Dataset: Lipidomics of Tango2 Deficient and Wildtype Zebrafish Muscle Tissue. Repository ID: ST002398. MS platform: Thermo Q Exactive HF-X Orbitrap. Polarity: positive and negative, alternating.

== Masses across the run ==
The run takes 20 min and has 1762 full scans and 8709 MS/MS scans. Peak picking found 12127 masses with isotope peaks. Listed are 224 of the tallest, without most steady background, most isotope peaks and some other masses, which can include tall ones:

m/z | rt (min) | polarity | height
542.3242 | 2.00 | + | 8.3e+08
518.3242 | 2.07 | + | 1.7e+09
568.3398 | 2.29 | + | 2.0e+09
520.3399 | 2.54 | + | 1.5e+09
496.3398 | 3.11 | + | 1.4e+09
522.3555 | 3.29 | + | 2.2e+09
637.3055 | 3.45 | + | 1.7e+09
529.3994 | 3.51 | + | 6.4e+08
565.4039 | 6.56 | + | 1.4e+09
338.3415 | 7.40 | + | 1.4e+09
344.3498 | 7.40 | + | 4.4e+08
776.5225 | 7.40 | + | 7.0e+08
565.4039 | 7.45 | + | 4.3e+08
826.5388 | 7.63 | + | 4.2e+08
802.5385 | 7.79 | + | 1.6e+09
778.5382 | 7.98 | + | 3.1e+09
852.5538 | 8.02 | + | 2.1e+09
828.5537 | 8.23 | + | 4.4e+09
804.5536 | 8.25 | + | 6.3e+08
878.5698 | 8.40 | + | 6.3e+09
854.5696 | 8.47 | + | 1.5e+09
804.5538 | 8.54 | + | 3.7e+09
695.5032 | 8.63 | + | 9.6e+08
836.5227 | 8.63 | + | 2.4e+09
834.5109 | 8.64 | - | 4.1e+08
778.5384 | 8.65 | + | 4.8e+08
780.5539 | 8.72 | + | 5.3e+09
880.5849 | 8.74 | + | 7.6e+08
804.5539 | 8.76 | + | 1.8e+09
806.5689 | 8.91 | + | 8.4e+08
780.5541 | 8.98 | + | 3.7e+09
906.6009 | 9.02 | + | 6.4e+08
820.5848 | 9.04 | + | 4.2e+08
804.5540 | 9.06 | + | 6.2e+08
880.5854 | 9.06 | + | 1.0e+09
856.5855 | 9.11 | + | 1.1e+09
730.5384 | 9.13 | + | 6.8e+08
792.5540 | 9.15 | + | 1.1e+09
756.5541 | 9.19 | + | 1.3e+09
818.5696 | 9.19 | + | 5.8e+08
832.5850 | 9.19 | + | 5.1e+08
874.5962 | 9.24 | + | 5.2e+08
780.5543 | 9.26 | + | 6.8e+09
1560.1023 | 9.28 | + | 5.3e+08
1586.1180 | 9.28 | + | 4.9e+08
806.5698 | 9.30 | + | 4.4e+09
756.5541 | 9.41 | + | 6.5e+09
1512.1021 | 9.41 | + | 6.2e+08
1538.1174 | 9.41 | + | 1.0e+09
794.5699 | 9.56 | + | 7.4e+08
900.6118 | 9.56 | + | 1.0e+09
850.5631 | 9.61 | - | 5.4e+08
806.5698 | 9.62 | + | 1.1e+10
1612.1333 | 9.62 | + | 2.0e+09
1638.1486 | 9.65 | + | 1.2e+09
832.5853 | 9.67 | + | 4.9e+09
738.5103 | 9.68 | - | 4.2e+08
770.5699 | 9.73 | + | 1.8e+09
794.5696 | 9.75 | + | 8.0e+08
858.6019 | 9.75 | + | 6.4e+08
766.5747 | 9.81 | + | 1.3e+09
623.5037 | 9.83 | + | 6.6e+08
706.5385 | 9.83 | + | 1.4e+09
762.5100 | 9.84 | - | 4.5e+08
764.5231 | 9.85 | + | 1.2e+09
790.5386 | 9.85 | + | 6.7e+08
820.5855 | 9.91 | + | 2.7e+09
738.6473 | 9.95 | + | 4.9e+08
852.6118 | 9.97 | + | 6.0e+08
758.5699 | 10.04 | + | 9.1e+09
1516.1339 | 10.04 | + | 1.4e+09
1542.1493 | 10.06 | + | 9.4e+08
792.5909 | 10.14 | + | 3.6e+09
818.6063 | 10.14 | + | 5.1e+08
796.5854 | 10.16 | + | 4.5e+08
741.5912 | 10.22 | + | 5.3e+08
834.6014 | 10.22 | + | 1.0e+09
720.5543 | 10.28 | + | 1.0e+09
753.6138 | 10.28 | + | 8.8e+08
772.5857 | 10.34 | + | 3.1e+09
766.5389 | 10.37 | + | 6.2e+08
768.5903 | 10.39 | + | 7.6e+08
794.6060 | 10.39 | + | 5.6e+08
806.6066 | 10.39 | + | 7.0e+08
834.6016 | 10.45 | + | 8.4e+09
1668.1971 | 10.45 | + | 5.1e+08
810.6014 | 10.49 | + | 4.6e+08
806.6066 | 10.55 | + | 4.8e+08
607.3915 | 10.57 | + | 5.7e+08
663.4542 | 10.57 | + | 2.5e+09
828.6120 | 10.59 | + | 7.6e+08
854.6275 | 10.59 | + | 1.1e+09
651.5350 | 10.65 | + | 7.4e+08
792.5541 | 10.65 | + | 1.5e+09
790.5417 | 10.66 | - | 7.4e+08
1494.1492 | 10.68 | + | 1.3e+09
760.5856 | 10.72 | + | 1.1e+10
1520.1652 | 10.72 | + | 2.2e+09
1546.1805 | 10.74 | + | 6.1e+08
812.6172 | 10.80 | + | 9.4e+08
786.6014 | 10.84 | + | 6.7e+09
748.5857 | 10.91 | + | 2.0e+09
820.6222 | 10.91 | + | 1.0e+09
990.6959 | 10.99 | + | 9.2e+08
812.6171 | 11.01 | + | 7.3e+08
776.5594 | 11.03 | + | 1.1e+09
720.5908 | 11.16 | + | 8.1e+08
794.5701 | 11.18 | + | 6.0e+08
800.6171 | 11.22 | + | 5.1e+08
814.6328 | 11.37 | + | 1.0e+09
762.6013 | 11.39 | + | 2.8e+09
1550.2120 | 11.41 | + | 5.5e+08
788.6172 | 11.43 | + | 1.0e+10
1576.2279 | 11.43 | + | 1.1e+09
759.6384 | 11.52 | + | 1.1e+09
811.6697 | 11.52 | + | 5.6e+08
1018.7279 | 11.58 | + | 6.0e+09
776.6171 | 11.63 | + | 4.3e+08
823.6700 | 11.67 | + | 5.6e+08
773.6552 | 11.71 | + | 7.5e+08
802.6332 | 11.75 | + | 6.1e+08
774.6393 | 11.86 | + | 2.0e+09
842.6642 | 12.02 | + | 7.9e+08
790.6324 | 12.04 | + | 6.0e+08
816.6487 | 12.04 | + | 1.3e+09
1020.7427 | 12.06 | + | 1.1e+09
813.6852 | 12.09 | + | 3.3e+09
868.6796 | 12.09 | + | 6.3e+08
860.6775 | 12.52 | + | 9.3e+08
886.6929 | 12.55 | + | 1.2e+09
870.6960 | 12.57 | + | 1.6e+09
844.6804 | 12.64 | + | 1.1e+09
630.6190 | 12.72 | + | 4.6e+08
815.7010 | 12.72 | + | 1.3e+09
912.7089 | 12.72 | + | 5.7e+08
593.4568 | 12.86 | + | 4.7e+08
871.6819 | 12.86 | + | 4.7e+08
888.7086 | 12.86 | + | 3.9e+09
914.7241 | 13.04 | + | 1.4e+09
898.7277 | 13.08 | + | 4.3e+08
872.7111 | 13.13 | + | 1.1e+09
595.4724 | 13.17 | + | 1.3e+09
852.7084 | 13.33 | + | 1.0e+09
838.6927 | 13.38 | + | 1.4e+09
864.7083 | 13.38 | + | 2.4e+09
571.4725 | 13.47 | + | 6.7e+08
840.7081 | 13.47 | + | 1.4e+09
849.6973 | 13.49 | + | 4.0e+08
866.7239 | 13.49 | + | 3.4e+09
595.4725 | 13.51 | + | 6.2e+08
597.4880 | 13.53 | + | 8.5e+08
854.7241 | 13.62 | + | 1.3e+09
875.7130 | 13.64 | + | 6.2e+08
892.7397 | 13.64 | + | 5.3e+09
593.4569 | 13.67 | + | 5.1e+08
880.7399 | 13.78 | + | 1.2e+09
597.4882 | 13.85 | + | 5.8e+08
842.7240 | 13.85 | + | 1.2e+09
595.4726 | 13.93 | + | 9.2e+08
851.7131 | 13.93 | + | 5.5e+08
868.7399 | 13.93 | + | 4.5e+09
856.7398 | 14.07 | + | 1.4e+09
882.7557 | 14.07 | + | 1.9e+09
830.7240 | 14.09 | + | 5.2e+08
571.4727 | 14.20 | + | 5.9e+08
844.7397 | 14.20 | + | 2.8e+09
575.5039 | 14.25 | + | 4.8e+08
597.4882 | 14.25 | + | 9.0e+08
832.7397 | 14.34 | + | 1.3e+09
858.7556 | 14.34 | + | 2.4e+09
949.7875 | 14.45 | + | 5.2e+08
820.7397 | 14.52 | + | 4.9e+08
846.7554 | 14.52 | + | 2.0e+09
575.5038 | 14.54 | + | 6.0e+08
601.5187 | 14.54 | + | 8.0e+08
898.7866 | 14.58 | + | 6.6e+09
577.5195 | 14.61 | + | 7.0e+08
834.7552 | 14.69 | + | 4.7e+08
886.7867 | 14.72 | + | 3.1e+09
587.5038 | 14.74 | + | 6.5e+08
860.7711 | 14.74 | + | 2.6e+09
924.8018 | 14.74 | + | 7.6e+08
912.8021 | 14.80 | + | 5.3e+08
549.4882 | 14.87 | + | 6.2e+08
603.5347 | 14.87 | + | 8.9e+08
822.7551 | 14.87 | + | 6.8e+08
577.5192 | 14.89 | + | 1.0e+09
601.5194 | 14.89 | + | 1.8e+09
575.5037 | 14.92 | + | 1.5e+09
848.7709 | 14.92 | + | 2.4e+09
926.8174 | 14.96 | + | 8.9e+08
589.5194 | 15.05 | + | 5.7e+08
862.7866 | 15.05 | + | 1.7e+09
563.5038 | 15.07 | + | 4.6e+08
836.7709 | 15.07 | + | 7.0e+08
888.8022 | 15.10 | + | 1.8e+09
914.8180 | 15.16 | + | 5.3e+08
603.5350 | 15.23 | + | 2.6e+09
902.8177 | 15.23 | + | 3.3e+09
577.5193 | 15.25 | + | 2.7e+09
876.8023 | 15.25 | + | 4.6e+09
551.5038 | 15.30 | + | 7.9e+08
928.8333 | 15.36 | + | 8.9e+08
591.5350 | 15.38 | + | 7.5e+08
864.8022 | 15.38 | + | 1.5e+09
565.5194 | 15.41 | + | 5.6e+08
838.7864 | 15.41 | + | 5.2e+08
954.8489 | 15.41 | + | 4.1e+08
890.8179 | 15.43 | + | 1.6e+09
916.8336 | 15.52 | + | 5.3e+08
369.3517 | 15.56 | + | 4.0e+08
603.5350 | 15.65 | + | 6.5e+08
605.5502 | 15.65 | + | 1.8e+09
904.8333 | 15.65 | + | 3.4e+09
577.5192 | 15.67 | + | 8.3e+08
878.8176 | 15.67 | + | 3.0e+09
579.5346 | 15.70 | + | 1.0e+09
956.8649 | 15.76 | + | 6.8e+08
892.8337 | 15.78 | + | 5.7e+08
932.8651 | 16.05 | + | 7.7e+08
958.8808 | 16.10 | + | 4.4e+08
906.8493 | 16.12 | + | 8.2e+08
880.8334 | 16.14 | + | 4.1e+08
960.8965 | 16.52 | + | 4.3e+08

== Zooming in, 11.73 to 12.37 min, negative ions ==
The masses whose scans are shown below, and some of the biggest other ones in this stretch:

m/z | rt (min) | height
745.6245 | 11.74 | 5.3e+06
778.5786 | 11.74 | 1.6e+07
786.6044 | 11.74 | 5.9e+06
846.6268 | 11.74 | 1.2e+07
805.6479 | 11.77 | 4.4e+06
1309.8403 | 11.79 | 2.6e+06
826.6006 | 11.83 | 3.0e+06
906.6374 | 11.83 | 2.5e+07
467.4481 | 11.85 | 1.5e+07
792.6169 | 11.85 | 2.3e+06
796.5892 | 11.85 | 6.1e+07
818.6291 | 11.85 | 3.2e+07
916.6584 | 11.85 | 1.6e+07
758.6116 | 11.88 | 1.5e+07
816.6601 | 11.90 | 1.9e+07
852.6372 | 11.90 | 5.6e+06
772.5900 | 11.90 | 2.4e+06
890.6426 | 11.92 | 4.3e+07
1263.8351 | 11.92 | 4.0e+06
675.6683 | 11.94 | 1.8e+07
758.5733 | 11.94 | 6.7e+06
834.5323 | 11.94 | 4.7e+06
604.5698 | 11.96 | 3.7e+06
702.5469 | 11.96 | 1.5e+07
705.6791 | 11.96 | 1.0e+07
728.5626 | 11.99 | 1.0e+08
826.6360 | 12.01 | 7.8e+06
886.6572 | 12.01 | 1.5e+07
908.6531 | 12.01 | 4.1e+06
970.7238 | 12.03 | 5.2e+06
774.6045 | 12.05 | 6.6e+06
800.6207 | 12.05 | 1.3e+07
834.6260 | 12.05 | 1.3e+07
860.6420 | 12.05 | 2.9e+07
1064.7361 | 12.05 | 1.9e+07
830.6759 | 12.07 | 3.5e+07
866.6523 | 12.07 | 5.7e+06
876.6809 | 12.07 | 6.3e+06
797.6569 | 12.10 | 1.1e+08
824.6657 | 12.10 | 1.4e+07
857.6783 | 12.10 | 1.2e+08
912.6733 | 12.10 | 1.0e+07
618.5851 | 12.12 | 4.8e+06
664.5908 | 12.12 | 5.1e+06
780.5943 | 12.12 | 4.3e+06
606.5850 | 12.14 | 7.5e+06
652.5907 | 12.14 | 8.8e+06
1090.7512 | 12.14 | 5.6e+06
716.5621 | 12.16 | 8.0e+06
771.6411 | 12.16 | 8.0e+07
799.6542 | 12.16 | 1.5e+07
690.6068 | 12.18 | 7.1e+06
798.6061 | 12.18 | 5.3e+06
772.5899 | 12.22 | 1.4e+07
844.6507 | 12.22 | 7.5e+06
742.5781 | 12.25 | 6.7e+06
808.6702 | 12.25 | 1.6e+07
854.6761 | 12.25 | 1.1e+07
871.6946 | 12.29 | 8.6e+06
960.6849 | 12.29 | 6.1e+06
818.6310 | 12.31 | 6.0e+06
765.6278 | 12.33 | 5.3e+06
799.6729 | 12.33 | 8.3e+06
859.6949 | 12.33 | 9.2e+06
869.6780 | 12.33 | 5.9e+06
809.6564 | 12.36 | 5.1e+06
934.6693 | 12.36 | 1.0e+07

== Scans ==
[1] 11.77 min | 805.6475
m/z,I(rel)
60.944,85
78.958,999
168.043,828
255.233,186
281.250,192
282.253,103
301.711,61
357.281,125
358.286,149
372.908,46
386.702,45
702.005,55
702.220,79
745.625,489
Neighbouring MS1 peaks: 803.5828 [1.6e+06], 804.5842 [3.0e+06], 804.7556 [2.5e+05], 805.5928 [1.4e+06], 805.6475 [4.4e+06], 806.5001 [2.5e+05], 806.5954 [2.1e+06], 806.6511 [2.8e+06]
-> sphingomyelin; SM 38:0;O2; C43H89N2O6P; [M+HCOO]-.
Peaks:
m/z 168.043 C4H11NO4P-
m/z 255.233 C16H31O2-
m/z 281.250 C18H33O2-
m/z 357.281 C24H37O2-
m/z 745.625 C42H86N2O6P- loss of C2H4O2

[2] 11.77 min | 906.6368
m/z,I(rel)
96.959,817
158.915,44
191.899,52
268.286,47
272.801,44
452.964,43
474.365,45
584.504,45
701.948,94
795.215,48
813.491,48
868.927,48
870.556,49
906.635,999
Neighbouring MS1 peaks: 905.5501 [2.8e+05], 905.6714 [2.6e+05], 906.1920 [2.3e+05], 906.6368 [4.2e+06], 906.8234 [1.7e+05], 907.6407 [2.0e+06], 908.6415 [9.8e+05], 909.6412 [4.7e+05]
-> Best ion formula, uncertain: C48H92NO12S-.

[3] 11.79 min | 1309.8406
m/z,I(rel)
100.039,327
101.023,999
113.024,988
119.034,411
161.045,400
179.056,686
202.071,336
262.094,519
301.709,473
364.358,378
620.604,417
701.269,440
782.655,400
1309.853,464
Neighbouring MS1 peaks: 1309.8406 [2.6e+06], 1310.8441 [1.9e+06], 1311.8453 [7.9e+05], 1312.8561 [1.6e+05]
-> Best ion formula, uncertain: C66H121N2O23-.

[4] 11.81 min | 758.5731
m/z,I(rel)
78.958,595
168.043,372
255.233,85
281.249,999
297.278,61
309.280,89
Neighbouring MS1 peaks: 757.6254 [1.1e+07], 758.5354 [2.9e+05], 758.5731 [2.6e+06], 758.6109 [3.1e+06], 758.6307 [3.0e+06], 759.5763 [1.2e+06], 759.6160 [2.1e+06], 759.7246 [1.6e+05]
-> Likely formula C42H82NO8P ([M-H]-, ion C42H81NO8P-). (p = 0.90) Class: Glycerophospholipids. This scan alone may not settle the call. The spectrum may be mixed.
Peaks:
m/z 168.043 C8H8O4-•
m/z 255.233 C16H31O2-
m/z 281.249 C18H33O2-
m/z 309.280 C20H37O2-

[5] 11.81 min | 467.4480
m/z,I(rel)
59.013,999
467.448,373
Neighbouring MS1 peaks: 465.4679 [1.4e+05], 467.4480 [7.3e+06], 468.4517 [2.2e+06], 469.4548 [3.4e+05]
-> Best ion formula, uncertain: C30H59O3-. This scan alone may not settle the call.

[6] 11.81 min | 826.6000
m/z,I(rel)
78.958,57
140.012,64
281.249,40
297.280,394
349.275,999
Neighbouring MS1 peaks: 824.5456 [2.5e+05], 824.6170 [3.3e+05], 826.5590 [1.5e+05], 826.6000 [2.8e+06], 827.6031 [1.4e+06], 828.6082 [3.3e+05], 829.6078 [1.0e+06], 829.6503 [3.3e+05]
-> Best ion formula, uncertain: C46H85NO9P-. This ion alone may not settle the call. (p = 0.74).
Peaks:
m/z 140.012 C2H7NO4P-
m/z 281.249 C18H33O2-
m/z 297.280 C19H37O2-
m/z 349.275 C22H37O3-

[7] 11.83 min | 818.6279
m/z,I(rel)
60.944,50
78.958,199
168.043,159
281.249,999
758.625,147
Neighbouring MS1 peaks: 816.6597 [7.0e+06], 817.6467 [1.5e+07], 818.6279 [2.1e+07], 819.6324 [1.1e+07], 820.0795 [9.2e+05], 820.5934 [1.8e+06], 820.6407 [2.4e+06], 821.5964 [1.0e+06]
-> Probably PC O-36:1, C44H88NO7P, as [M+HCOO]-. (p = 0.88).
Peaks:
m/z 168.043 C8H8O4-•
m/z 281.249 C18H33O2-

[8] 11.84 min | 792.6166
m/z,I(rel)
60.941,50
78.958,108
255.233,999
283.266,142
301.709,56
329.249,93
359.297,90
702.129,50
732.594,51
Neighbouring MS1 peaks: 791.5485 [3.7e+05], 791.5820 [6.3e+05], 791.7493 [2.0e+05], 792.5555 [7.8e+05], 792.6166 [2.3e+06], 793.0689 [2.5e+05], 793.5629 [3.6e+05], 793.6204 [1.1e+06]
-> A weak lead: PC O-34:0, C42H86NO7P, [M+HCOO]-. (p = 0.53).
Peaks:
m/z 255.233 C16H31O2-
m/z 283.266 C18H35O2-
m/z 329.249 C22H33O2-
m/z 359.297 C24H39O2-
m/z 732.594 C41H83NO7P- loss of C2H4O2

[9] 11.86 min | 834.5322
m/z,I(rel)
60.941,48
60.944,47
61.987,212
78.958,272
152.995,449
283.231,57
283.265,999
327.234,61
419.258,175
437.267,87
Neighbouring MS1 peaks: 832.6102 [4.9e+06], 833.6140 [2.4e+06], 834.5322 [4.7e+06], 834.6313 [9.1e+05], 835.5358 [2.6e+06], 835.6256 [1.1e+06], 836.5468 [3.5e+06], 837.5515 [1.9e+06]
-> The ion is C46H77NO10P-. (p = 0.98). Class: Glycerophospholipids.
Peaks:
m/z 283.265 C18H35O2-
m/z 327.234 C22H31O2-
m/z 419.258 C21H40O6P-

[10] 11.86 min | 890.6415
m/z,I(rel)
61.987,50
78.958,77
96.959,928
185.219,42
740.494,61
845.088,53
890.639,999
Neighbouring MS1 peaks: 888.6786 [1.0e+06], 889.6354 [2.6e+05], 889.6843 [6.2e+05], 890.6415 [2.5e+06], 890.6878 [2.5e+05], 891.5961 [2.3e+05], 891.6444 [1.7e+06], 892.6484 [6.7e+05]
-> Best ion formula, uncertain: C48H92NO11S-.

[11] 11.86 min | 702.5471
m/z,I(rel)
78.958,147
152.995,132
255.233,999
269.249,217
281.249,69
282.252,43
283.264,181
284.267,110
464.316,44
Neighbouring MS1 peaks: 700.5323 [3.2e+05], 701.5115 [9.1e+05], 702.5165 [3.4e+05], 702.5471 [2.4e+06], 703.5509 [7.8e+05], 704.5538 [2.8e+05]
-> Likely formula C39H78NO7P ([M-H]-, ion C39H77NO7P-). (p = 0.93). Class: Glycerophospholipids.
Peaks:
m/z 255.233 C16H31O2-
m/z 269.249 C17H33O2-
m/z 281.249 C18H33O2-
m/z 464.316 C23H47NO6P-

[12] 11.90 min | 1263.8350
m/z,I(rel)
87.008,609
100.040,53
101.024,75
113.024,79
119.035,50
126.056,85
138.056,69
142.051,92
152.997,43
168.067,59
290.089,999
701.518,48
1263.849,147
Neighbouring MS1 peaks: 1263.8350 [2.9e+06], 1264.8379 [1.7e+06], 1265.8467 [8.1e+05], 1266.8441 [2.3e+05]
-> Likely formula C65H120N2O21 ([M-H]-, ion C65H119N2O21-). (p = 0.93).
Ranked candidates for C65H120N2O21 [M-H]-:
GM3 d18:1/24:0, CCCCCCCCCCCCCC=CC(O)C(COC1OC(CO)C(OC2OC(CO)C(O)C(OC3(C(=O)O)CC(O)C(NC(C)=O)C(C(O)C(O)CO)O3)C2O)C(O)C1O)NC(=O)CCCCCCCCCCCCCCCCCCCCCCC (0.28)
GM3 d20:1/22:0, CCCCCCCCCCCCCCCC=CC(O)C(COC1OC(CO)C(OC2OC(CO)C(O)C(OC3(C(=O)O)CC(O)C(NC(C)=O)C(C(O)C(O)CO)O3)C2O)C(O)C1O)NC(=O)CCCCCCCCCCCCCCCCCCCCC (0.10)
none of these (0.62)
Peaks:
m/z 113.024 C5H5O3-
m/z 119.035 C4H7O4-
m/z 138.056 C7H8NO2-
m/z 142.051 C6H8NO3-
m/z 168.067 C8H10NO3-
m/z 290.089 C11H16NO8-
m/z 1263.849 C65H119N2O21- precursor

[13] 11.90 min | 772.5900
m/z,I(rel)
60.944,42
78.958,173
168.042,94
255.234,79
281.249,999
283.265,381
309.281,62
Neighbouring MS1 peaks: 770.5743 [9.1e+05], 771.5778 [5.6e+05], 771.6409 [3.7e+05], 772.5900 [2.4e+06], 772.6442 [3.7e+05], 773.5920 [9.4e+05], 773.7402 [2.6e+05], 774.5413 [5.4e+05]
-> Likely formula C43H84NO8P ([M-H]-, ion C43H83NO8P-). (p = 0.98).
Ranked candidates for C43H84NO8P [M-H]-:
PE-NMe2(18:1(11Z)/18:0), CCCCCCC=CCCCCCCCCCC(=O)OCC(COP(=O)(O)OCCN(C)C)OC(=O)CCCCCCCCCCCCCCCCC (0.07)
CCCCCCCCC=CCCCCCCCC(=O)OC(COC(=O)CCCCCCCCCCCCCCCCC)COP(=O)([O-])OC[N+](C)(C)C (0.04)
none of these (0.89)
Peaks:
m/z 255.234 C16H31O2-
m/z 281.249 C18H33O2-
m/z 283.265 C18H35O2-
m/z 309.281 C20H37O2-

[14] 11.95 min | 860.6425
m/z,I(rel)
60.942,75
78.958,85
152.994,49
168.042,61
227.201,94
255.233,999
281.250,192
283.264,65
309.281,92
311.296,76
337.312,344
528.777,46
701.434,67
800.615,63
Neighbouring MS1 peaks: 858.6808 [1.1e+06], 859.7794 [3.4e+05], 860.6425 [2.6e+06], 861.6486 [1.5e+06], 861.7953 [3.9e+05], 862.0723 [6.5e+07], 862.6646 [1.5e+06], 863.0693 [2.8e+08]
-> The fragments point to phosphatidylcholine: PC 16:0_22:1, C46H90NO8P, [M+HCOO]-.
Peaks:
m/z 255.233 C16H31O2-
m/z 281.250 C18H33O2-
m/z 309.281 C20H37O2-
m/z 311.296 C20H39O2-
m/z 337.312 C22H41O2-

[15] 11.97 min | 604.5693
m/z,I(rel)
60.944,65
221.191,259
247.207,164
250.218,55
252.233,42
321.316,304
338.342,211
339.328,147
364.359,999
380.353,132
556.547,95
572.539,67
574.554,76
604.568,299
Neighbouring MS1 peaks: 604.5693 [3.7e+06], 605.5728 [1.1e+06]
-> The ion is C39H74NO3-. (p = 0.94).
Peaks:
m/z 221.191 C15H25O-
m/z 247.207 C17H27O-
m/z 250.218 C16H28NO-
m/z 252.233 C16H30NO-
m/z 321.316 C22H41O-
m/z 339.328 C22H43O2-
m/z 364.359 C24H46NO-
m/z 556.547 C38H70NO- loss of CH4O2
m/z 604.568 C39H74NO3- precursor

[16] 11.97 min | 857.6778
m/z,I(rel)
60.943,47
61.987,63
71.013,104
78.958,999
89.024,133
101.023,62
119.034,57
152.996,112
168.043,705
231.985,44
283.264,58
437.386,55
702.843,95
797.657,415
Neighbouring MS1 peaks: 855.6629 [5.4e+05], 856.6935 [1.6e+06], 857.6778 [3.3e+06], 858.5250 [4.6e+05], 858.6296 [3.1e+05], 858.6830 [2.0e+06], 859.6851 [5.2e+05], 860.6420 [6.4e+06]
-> [M+HCOO]- of SM 42:2;O2, C47H93N2O6P (rule-based lipid annotation).
Peaks:
m/z 168.043 C4H11NO4P-
m/z 797.657 C46H90N2O6P- loss of C2H4O2

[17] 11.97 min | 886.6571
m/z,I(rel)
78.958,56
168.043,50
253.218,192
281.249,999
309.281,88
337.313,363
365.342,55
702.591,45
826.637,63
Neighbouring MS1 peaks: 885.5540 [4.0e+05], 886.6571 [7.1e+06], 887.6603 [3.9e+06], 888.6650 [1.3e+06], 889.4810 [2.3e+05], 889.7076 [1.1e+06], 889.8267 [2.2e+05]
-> phosphatidylcholine; PC 18:1_22:1; C48H92NO8P; [M+HCOO]-.
Peaks:
m/z 253.218 C16H29O2-
m/z 281.249 C18H33O2-
m/z 309.281 C20H37O2-
m/z 337.313 C22H41O2-
m/z 826.637 C47H89NO8P- loss of C2H4O2

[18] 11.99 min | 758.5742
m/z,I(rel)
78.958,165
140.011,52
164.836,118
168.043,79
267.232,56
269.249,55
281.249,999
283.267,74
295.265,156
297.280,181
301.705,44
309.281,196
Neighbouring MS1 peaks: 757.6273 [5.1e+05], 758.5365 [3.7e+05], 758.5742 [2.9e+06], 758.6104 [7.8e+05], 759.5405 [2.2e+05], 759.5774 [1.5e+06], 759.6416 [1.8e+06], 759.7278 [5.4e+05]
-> Fragments are those of a phosphatidylethanolamine. Mass fits PE 37:1, C42H82NO8P, as [M-H]-.
Peaks:
m/z 269.249 C17H33O2-
m/z 281.249 C18H33O2-
m/z 283.267 C18H35O2-
m/z 295.265 C19H35O2-
m/z 297.280 C19H37O2-
m/z 309.281 C20H37O2-

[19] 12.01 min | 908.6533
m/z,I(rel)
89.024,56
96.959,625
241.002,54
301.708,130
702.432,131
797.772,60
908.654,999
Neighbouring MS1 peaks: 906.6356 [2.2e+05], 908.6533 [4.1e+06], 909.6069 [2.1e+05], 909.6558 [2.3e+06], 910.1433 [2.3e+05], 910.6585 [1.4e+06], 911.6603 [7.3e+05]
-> Best ion formula, uncertain: C48H94NO12S-. This ion alone may not settle the call.

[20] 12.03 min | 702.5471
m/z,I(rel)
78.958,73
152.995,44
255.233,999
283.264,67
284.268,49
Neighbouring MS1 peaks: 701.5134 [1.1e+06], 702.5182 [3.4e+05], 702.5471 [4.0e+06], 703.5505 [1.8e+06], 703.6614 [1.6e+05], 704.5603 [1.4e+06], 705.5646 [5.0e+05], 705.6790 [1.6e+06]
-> Formula: undetermined. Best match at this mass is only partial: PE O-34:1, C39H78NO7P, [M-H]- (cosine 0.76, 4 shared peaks).

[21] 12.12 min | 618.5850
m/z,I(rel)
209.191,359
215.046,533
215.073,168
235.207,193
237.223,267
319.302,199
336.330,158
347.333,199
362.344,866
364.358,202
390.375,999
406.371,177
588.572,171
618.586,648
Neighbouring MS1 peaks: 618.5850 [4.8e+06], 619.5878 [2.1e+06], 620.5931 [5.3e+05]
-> Likely formula C40H77NO3 ([M-H]-, ion C40H76NO3-). (p = 0.96).
Peaks:
m/z 235.207 C16H27O-
m/z 237.223 C16H29O-
m/z 319.302 C22H39O-
m/z 336.330 C22H42NO-
m/z 347.333 C24H43O-
m/z 362.344 C24H44NO-
m/z 390.375 C26H48NO-
m/z 406.371 C26H48NO2-
m/z 618.586 C40H76NO3- precursor

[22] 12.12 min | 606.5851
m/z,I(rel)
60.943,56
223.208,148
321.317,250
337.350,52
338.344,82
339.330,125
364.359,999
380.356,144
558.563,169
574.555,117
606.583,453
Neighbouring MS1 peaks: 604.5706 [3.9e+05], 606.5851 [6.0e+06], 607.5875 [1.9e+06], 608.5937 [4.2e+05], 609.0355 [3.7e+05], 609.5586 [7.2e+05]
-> The ion is C39H76NO3-. (p = 1.00).
Peaks:
m/z 223.208 C15H27O-
m/z 321.317 C22H41O-
m/z 337.350 C23H45O-
m/z 338.344 C22H44NO-
m/z 339.330 C22H43O2-
m/z 364.359 C24H46NO-
m/z 380.356 C24H46NO2-
m/z 558.563 C38H72NO- loss of CH4O2
m/z 606.583 C39H76NO3- precursor

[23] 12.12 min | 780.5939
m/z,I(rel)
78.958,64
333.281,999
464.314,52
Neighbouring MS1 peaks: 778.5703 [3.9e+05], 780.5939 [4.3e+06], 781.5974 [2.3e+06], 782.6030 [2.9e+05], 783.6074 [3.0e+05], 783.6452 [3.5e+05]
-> Likely formula C45H84NO7P ([M-H]-, ion C45H83NO7P-). (p = 0.98). Class: Glycerophospholipids.
Peaks:
m/z 333.281 C22H37O2-

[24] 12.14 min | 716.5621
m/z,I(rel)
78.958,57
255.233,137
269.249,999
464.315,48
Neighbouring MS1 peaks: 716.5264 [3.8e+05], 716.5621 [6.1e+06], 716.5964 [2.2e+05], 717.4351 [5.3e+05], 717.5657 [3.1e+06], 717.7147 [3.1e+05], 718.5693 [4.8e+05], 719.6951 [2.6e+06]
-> The ion is C40H79NO7P-. (p = 1.00).
Peaks:
m/z 255.233 C16H31O2-
m/z 269.249 C17H33O2-
m/z 464.315 C23H47NO6P-

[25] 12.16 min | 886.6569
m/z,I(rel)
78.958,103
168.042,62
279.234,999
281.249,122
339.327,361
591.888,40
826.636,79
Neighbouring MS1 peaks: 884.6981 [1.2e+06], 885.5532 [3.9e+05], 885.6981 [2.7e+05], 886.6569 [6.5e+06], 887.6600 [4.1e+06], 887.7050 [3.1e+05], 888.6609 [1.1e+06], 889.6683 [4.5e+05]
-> Lipid: PC 18:2_22:0 (C48H92NO8P, [M+HCOO]-).
Peaks:
m/z 279.234 C18H31O2-
m/z 281.249 C18H33O2-
m/z 339.327 C22H43O2-
m/z 826.636 C47H89NO8P- loss of C2H4O2

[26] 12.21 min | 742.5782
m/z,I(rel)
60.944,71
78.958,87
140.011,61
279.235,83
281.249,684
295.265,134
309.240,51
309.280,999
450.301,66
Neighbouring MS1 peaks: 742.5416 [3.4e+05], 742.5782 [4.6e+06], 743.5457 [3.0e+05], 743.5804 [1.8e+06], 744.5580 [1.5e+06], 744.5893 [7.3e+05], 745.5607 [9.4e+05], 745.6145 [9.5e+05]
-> Likely formula C42H82NO7P ([M-H]-, ion C42H81NO7P-). (p = 0.97). Class: Glycerophospholipids.
Peaks:
m/z 279.235 C18H31O2-
m/z 281.249 C18H33O2-
m/z 295.265 C19H35O2-
m/z 309.280 C20H37O2-
m/z 450.301 C22H45NO6P-

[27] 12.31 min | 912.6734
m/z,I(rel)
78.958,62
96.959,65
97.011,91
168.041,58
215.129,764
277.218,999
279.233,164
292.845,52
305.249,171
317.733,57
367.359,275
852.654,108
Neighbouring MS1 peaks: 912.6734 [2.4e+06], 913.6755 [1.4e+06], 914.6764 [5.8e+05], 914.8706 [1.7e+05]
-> PC 18:3_24:0, C50H94NO8P, [M+HCOO]-; phosphatidylcholine by its class-specific fragments.
Peaks:
m/z 277.218 C18H29O2-
m/z 279.233 C18H31O2-
m/z 305.249 C20H33O2-
m/z 367.359 C24H47O2-
m/z 852.654 C49H91NO8P- loss of C2H4O2

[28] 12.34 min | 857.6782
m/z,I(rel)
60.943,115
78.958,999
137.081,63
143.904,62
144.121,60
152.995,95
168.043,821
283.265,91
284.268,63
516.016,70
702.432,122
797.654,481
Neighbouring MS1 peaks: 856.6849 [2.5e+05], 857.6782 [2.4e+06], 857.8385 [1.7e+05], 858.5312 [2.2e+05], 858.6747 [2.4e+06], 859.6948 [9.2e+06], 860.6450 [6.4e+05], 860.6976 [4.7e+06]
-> SM 42:2;O2, C47H93N2O6P, [M+HCOO]-; sphingomyelin by its class-specific fragments.
Peaks:
m/z 168.043 C8H8O4-•
m/z 283.265 C18H35O2-

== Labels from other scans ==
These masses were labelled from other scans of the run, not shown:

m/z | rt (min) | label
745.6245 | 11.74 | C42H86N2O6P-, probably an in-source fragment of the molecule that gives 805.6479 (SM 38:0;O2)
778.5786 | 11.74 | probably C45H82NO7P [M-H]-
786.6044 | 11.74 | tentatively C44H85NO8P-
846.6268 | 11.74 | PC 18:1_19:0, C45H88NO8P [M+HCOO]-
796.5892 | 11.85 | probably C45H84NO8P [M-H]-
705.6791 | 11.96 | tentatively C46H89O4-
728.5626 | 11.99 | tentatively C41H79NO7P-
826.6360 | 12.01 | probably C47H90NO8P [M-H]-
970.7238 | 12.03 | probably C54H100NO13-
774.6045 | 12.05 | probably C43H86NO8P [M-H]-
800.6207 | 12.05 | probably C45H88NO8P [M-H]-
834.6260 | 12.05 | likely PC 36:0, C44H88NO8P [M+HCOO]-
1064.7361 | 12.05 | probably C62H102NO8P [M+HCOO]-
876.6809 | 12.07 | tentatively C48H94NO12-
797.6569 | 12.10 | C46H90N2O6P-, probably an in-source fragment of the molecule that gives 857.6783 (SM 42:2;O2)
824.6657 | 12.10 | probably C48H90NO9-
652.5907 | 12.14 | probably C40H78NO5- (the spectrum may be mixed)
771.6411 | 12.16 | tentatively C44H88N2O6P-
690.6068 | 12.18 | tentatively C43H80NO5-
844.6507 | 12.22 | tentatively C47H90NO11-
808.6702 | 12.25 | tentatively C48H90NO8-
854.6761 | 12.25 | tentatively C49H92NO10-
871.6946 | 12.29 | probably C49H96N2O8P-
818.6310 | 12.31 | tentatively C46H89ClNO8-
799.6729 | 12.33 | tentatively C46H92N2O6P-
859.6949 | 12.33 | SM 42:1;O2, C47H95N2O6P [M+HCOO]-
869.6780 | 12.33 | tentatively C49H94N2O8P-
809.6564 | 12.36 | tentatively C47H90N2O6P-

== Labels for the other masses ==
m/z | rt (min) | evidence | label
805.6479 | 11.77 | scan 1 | SM 38:0;O2, C43H89N2O6P [M+HCOO]-
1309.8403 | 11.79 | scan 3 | tentatively C66H121N2O23-
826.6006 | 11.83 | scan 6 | tentatively C46H85NO9P-
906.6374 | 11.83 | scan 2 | tentatively C48H92NO12S-
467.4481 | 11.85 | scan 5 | tentatively C30H59O3-
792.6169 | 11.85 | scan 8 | tentatively PC O-34:0, C42H86NO7P [M+HCOO]-
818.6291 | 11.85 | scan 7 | likely PC O-36:1, C44H88NO7P [M+HCOO]-
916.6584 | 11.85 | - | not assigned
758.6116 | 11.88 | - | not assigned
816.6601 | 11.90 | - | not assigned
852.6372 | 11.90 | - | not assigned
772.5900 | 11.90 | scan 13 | probably C43H84NO8P [M-H]-
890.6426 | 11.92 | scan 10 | tentatively C48H92NO11S-
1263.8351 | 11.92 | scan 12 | probably C65H120N2O21 [M-H]-
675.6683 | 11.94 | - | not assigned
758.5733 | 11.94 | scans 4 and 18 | PE 37:1, C42H82NO8P [M-H]-
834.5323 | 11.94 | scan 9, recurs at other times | C46H77NO10P- (perhaps background, or a peak's tail)
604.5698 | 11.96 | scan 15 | C39H74NO3-
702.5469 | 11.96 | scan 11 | probably C39H78NO7P [M-H]-
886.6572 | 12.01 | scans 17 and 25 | PC 18:1_22:1, C48H92NO8P [M+HCOO]-
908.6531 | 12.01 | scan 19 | tentatively C48H94NO12S-
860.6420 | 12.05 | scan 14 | PC 16:0_22:1, C46H90NO8P [M+HCOO]-
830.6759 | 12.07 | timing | probably [M-H]- of the molecule that gives 876.6809 (tentatively C47H93NO10)
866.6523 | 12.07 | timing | probably [M+Cl]- of the molecule that gives 876.6809 (tentatively C47H93NO10)
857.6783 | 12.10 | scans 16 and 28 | SM 42:2;O2, C47H93N2O6P [M+HCOO]-
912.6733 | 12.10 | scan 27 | PC 18:3_24:0, C50H94NO8P [M+HCOO]-
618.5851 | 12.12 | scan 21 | probably C40H77NO3 [M-H]-
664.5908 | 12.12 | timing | probably [M+HCOO]- of the molecule that gives 618.5851 (C40H77NO3)
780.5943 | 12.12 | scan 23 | probably C45H84NO7P [M-H]-
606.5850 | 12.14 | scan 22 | C39H76NO3-
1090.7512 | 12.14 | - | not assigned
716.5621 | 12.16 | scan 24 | C40H79NO7P-
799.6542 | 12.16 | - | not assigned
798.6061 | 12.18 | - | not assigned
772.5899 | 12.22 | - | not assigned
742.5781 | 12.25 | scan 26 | probably C42H82NO7P [M-H]-
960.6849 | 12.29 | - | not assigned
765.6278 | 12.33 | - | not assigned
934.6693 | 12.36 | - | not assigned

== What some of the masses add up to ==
- At 11.77 min, 2 masses probably come from one molecule, SM 38:0;O2 (C43H89N2O6P): 805.6479 [M+HCOO]- and 745.6245 fragment.
- At 12.07 min, 3 masses probably come from one molecule, C47H93NO10: 876.6809 [M+HCOO]-, 830.6759 [M-H]- and 866.6523 [M+Cl]-.
- At 12.10 min, 2 masses probably come from one molecule, SM 42:2;O2 (C47H93N2O6P): 857.6783 [M+HCOO]- and 797.6569 fragment.
- At 12.12 min, 2 masses probably come from one molecule, C40H77NO3: 618.5851 [M-H]- and 664.5908 [M+HCOO]-.